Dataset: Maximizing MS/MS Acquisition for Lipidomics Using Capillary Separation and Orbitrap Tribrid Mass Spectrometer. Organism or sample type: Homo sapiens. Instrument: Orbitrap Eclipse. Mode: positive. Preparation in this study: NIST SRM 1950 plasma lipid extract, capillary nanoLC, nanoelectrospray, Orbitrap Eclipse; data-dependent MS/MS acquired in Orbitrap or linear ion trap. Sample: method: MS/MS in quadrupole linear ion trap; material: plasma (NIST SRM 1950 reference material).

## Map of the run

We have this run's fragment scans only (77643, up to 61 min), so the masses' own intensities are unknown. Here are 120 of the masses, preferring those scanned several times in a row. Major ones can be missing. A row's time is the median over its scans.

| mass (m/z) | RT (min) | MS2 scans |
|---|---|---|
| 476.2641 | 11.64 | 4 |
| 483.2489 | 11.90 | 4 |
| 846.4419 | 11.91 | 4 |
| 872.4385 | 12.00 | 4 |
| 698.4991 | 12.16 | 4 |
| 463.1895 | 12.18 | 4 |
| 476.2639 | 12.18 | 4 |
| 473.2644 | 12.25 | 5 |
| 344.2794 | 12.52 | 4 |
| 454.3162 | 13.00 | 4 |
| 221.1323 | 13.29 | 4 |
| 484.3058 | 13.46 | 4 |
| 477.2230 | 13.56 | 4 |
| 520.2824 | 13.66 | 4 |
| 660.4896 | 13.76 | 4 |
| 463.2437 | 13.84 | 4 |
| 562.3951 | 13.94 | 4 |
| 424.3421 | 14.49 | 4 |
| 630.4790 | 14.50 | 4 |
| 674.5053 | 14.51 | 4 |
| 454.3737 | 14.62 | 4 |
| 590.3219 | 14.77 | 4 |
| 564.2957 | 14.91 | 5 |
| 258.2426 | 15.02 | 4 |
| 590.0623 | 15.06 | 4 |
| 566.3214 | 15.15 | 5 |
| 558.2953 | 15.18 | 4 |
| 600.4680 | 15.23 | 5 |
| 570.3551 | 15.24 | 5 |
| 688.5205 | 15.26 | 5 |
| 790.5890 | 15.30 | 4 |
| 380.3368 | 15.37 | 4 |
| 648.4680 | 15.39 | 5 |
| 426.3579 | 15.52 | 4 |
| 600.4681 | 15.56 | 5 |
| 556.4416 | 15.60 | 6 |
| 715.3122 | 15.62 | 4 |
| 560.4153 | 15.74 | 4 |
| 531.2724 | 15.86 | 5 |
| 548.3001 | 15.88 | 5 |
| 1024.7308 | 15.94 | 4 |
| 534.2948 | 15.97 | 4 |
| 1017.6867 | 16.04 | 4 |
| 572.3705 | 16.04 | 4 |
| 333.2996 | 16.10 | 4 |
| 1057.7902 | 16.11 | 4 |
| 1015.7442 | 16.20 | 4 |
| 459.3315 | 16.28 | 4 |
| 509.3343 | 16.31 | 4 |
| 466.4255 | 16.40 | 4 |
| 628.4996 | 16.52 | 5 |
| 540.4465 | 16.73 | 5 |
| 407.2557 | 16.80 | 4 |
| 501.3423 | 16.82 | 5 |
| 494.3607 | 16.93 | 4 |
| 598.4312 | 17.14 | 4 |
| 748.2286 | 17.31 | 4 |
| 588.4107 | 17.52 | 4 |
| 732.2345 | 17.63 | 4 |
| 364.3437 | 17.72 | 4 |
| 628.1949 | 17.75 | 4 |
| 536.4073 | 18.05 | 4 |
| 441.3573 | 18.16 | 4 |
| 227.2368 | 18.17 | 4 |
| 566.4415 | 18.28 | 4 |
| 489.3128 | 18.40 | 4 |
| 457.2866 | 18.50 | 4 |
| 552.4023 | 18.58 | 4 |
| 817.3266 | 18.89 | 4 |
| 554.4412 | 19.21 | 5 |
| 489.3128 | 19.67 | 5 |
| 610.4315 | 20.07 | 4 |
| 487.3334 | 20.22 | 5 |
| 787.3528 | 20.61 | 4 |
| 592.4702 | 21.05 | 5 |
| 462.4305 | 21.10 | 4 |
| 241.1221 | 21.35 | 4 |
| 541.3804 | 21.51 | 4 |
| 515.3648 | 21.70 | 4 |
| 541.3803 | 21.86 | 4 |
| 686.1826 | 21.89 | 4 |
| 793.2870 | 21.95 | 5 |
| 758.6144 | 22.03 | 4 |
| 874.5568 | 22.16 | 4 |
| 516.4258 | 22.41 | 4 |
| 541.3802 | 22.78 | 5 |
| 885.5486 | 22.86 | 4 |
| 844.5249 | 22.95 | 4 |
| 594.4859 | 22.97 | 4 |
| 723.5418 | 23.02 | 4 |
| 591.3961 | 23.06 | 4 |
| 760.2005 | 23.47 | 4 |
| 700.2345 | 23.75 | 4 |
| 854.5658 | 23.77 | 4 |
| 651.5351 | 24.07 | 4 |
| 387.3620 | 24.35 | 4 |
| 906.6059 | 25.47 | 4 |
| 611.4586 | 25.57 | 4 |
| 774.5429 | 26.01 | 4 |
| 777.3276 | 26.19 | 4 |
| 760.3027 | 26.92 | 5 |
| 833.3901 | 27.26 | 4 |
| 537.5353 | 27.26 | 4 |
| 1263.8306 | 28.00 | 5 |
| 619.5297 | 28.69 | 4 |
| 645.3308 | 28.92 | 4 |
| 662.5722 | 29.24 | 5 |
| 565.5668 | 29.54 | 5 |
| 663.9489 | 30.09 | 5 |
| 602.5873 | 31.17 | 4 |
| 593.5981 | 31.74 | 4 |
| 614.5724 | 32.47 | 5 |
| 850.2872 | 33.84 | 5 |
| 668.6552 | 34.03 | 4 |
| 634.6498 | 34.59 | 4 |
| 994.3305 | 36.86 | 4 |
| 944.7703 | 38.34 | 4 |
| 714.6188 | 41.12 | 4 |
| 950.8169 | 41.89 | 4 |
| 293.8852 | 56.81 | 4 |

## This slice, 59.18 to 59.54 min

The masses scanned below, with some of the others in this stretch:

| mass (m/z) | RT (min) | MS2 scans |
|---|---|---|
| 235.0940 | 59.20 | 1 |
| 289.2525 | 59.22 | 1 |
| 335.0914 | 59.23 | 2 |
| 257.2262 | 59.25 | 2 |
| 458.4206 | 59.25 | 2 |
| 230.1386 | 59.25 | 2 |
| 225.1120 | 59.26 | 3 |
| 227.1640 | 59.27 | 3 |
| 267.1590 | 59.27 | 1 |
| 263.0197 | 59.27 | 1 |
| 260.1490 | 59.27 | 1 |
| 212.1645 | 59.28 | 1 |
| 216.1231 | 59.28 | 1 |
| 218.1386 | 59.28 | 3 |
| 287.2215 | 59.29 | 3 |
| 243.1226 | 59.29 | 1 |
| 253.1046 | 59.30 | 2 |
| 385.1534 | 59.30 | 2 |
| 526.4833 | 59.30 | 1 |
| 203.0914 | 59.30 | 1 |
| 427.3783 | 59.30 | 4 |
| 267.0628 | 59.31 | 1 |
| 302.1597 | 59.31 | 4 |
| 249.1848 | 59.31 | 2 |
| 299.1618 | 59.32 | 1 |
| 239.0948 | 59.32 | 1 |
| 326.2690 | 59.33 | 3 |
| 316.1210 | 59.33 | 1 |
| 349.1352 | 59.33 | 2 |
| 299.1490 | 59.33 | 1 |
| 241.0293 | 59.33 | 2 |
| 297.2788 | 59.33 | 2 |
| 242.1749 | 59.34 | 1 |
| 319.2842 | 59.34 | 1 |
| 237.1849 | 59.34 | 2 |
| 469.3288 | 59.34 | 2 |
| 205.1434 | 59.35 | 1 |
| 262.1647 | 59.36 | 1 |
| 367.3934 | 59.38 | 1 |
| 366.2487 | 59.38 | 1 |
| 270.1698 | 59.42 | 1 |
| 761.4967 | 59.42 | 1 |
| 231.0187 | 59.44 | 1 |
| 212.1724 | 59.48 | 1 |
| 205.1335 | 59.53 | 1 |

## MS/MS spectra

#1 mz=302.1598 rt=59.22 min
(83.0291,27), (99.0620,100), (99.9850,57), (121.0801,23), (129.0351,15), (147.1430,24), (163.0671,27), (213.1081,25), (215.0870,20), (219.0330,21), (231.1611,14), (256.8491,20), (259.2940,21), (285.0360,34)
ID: The ion is C14H24NO6+. A better scan would help confirm this. Some main peaks are unassigned, so the spectrum may be mixed.

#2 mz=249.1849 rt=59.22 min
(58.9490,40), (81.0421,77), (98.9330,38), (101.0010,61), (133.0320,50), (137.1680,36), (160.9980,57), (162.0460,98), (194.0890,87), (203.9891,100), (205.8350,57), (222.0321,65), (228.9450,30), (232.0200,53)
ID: Tentative composition C16H25O2+. Some main peaks are unassigned, so the spectrum may be mixed.

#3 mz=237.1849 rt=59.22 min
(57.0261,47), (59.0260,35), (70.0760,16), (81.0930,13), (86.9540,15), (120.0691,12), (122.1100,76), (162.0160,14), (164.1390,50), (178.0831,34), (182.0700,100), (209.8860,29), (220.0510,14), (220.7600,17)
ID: Tentative composition C15H25O2+. Some main peaks are unassigned, so the spectrum may be mixed.

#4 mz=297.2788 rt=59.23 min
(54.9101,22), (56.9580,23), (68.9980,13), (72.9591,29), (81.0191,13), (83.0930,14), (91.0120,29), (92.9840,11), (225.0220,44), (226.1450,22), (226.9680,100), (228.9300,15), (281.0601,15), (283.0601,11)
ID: Tentative composition C19H37O2+. Some main peaks are unassigned, so the spectrum may be mixed.

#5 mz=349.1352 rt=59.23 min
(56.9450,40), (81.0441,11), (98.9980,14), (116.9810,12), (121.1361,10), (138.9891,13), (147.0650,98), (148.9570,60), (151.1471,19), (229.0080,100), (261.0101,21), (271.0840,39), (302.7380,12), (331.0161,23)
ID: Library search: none. Formula: undetermined.

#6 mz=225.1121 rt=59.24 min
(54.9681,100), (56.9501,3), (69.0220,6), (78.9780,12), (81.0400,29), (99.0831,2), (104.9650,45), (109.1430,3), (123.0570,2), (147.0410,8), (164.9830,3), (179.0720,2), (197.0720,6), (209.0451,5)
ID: The ion is C12H17O4+. A better scan would help confirm this.

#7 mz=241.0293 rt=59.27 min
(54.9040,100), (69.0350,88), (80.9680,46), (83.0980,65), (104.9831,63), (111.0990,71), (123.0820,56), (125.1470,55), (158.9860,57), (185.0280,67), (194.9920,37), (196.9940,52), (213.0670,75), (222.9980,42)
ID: Tentative composition C12H10NaO2S+. Another ion of the same compound would help confirm this. Some main peaks are unassigned, so the spectrum may be mixed.

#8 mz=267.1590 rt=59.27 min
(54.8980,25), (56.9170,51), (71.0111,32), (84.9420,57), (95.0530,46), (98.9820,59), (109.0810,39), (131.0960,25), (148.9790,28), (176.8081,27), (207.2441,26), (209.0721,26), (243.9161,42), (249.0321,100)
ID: Tentative composition C15H23O4+. Some main peaks are unassigned, so the spectrum may be mixed.

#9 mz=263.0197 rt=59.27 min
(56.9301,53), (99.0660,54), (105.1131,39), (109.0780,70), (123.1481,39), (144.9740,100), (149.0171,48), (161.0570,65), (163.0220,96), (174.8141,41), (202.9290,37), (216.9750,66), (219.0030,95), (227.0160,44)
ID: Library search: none. Formula: undetermined.

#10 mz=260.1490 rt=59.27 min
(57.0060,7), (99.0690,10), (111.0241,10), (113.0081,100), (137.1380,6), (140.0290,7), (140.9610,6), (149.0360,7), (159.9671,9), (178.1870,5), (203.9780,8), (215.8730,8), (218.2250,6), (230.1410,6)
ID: Tentative composition C12H22NO5+. A better scan would help confirm this. Some main peaks are unassigned, so the spectrum may be mixed.

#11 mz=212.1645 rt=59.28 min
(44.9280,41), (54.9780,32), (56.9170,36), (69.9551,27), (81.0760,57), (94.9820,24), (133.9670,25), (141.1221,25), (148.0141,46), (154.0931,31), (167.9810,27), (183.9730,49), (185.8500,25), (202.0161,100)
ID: Tentative composition C12H22NO2+.

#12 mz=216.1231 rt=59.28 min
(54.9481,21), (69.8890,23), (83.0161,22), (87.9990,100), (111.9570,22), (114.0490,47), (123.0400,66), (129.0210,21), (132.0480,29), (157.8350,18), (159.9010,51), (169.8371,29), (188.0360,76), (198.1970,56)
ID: Tentative composition C10H18NO4+. Some main peaks are unassigned, so the spectrum may be mixed.

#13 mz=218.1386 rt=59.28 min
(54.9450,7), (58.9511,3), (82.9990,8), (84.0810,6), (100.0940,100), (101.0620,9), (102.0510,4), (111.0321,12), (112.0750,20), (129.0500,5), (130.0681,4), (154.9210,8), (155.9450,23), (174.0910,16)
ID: Tentative composition C10H20NO4+. Some main peaks are unassigned, so the spectrum may be mixed.

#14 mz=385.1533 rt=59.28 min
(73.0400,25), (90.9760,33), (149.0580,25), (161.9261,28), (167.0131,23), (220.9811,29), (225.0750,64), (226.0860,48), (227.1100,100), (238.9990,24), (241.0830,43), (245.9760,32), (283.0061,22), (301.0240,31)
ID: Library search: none. Formula: undetermined.

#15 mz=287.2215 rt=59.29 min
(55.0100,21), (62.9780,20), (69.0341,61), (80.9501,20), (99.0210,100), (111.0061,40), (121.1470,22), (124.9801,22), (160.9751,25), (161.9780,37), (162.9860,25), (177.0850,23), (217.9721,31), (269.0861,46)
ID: Tentative composition C16H31O4+. Some main peaks are unassigned, so the spectrum may be mixed.

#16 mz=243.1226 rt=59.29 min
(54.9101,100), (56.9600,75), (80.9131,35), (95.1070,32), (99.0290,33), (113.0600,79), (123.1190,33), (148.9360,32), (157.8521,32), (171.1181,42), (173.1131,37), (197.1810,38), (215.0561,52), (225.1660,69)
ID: Tentative composition C12H19O5+. Another ion of the same compound would help confirm this. Some main peaks are unassigned, so the spectrum may be mixed.

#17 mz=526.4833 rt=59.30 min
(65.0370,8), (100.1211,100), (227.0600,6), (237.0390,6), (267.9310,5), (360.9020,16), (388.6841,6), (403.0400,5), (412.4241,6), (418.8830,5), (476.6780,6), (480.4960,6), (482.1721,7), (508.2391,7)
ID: Tentative composition C32H64NO4+. A better scan would help confirm this. Some main peaks are unassigned, so the spectrum may be mixed.

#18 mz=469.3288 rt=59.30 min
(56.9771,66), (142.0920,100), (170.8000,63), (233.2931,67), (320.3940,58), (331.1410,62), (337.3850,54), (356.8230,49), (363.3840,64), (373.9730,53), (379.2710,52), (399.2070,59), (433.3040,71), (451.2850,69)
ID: Tentative composition C28H46NaO4+. Another ion of the same compound would help confirm this. Some main peaks are unassigned, so the spectrum may be mixed.

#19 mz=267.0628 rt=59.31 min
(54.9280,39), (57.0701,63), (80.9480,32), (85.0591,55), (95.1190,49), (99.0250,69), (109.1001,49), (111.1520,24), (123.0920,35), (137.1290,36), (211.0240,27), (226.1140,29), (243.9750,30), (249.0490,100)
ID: Tentative composition C14H10F3O2+. Some main peaks are unassigned, so the spectrum may be mixed.

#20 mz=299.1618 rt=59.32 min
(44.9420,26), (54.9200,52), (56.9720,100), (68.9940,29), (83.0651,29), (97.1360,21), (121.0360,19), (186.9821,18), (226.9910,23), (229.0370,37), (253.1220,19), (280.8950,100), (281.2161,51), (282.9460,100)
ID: Tentative composition C17H24NaO3+. Another ion of the same compound would help confirm this.

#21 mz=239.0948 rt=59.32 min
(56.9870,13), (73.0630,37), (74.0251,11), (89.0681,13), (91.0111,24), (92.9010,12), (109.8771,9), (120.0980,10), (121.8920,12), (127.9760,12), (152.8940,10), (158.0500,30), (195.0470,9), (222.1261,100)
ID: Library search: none. Formula: undetermined.

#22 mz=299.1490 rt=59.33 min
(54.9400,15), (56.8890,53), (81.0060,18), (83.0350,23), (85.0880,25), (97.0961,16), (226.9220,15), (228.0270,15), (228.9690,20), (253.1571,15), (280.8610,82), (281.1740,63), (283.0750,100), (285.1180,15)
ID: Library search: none. Formula: undetermined.

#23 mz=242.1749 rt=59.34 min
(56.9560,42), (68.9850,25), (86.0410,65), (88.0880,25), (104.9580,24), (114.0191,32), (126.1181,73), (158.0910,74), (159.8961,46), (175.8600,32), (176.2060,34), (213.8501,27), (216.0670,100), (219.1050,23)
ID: Tentative composition C13H24NO3+. Some main peaks are unassigned, so the spectrum may be mixed.

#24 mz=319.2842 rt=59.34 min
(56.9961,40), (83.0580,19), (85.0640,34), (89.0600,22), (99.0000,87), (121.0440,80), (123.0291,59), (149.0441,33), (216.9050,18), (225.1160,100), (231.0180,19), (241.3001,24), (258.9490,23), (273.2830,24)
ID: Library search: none. Formula: undetermined.

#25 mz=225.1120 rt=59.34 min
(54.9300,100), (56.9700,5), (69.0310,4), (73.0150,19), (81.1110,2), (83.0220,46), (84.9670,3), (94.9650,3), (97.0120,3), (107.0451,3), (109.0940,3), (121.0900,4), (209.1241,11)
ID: The ion is C12H17O4+. A better scan would help confirm this. Some main peaks are unassigned, so the spectrum may be mixed.

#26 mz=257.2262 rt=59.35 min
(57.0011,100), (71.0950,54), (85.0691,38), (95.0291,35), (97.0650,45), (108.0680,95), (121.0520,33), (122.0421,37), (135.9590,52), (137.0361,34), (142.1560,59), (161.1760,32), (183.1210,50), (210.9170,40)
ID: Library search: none. Formula: undetermined.

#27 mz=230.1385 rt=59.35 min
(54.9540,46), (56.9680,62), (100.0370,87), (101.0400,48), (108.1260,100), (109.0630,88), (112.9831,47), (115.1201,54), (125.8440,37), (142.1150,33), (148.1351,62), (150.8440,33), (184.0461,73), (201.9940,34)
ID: Tentative composition C11H20NO4+.

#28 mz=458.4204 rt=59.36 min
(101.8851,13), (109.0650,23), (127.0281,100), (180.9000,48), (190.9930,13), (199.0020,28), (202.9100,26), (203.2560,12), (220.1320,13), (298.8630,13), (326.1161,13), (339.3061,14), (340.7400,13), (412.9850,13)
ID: Tentative composition C27H56NO4+. Some main peaks are unassigned, so the spectrum may be mixed.

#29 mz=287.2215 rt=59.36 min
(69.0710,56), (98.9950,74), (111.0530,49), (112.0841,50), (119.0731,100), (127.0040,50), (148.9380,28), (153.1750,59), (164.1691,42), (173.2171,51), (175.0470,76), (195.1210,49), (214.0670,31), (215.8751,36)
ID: Tentative composition C16H31O4+. A better scan would help confirm this. Some main peaks are unassigned, so the spectrum may be mixed.

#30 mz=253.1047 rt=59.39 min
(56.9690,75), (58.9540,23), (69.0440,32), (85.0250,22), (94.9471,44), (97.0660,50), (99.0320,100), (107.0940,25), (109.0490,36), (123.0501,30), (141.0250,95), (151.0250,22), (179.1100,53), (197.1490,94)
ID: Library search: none. Formula: undetermined.

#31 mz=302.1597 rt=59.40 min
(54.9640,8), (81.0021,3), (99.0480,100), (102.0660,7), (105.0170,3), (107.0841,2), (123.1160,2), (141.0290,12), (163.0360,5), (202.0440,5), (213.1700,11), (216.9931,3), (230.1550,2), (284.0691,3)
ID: The ion is C14H24NO6+. A better scan would help confirm this. Some main peaks are unassigned, so the spectrum may be mixed.

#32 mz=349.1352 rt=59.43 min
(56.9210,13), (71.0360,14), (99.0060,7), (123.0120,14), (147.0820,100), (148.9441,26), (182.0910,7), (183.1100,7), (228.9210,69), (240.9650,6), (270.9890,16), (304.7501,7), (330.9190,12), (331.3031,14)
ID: Tentative composition C22H22O2P+. Some main peaks are unassigned, so the spectrum may be mixed.

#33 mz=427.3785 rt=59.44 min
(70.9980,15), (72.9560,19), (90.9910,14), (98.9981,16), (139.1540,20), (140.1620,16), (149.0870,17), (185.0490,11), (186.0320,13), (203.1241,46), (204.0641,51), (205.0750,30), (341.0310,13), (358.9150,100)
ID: The ion is C26H51O4+. A better scan would help confirm this. Some main peaks are unassigned, so the spectrum may be mixed.

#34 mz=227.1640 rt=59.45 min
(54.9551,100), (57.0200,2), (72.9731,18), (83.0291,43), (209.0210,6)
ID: The ion is C13H23O3+. A better scan would help confirm this. Some main peaks are unassigned, so the spectrum may be mixed.

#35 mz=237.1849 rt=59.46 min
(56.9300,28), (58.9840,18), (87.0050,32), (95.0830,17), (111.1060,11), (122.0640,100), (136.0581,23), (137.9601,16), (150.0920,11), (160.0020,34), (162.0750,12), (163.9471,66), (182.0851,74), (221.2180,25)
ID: Tentative composition C15H25O2+. Some main peaks are unassigned, so the spectrum may be mixed.

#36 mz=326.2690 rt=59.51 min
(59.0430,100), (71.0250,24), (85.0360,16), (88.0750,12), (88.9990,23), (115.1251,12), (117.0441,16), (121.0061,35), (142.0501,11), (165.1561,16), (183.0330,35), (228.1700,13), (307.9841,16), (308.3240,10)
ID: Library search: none. Formula: undetermined.

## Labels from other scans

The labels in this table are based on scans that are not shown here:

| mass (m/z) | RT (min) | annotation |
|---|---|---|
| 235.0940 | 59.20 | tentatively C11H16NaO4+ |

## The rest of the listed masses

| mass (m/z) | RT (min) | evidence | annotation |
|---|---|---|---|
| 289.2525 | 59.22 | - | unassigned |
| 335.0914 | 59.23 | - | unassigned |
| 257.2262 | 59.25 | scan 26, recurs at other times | unassigned (perhaps background, or a peak's tail) |
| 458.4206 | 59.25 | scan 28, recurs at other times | tentatively C27H56NO4+ (the spectrum may be mixed) (perhaps background, or a peak's tail) |
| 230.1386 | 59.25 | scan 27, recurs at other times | tentatively C11H20NO4+ (perhaps background, or a peak's tail) |
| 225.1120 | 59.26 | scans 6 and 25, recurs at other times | probably C12H17O4+ (perhaps background, or a peak's tail) |
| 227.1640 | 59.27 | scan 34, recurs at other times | probably C13H23O3+ (the spectrum may be mixed) (perhaps background, or a peak's tail) |
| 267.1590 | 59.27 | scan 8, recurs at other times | tentatively C15H23O4+ (the spectrum may be mixed) (perhaps background, or a peak's tail) |
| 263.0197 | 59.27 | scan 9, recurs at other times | unassigned (perhaps background, or a peak's tail) |
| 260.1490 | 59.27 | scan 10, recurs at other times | tentatively C12H22NO5+ (the spectrum may be mixed) (perhaps background, or a peak's tail) |
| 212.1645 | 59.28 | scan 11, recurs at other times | tentatively C12H22NO2+ (perhaps background, or a peak's tail) |
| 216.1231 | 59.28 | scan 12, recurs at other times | tentatively C10H18NO4+ (the spectrum may be mixed) (perhaps background, or a peak's tail) |
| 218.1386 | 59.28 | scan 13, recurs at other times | tentatively C10H20NO4+ (the spectrum may be mixed) (perhaps background, or a peak's tail) |
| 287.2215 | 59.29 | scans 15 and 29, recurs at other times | tentatively C16H31O4+ (the spectrum may be mixed) (perhaps background, or a peak's tail) |
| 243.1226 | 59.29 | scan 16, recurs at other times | tentatively C12H19O5+ (the spectrum may be mixed) (perhaps background, or a peak's tail) |
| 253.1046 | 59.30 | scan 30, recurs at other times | unassigned (perhaps background, or a peak's tail) |
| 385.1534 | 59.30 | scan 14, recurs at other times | unassigned (perhaps background, or a peak's tail) |
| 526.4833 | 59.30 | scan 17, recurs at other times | tentatively C32H64NO4+ (the spectrum may be mixed) (perhaps background, or a peak's tail) |
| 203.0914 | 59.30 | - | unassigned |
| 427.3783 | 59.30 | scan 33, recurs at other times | probably C26H51O4+ (the spectrum may be mixed) (perhaps background, or a peak's tail) |
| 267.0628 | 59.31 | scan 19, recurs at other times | tentatively C14H10F3O2+ (the spectrum may be mixed) (perhaps background, or a peak's tail) |
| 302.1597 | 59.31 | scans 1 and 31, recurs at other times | probably C14H24NO6+ (the spectrum may be mixed) (perhaps background, or a peak's tail) |
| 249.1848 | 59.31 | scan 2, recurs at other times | tentatively C16H25O2+ (the spectrum may be mixed) (perhaps background, or a peak's tail) |
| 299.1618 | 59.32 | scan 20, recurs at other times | tentatively C17H24NaO3+ (perhaps background, or a peak's tail) |
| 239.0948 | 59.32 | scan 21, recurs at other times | unassigned (perhaps background, or a peak's tail) |
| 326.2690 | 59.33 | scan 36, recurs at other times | unassigned (perhaps background, or a peak's tail) |
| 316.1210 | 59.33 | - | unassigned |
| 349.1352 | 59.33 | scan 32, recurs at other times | tentatively C22H22O2P+ (the spectrum may be mixed) (perhaps background, or a peak's tail) |
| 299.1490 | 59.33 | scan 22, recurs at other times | unassigned (perhaps background, or a peak's tail) |
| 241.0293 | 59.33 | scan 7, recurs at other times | tentatively C12H10NaO2S+ (the spectrum may be mixed) (perhaps background, or a peak's tail) |
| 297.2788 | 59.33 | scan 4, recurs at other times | tentatively C19H37O2+ (the spectrum may be mixed) (perhaps background, or a peak's tail) |
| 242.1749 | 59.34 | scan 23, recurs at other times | tentatively C13H24NO3+ (the spectrum may be mixed) (perhaps background, or a peak's tail) |
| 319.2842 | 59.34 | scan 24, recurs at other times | unassigned (perhaps background, or a peak's tail) |
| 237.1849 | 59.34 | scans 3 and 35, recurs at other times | tentatively C15H25O2+ (the spectrum may be mixed) (perhaps background, or a peak's tail) |
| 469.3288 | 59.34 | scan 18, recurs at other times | tentatively C28H46NaO4+ (the spectrum may be mixed) (perhaps background, or a peak's tail) |
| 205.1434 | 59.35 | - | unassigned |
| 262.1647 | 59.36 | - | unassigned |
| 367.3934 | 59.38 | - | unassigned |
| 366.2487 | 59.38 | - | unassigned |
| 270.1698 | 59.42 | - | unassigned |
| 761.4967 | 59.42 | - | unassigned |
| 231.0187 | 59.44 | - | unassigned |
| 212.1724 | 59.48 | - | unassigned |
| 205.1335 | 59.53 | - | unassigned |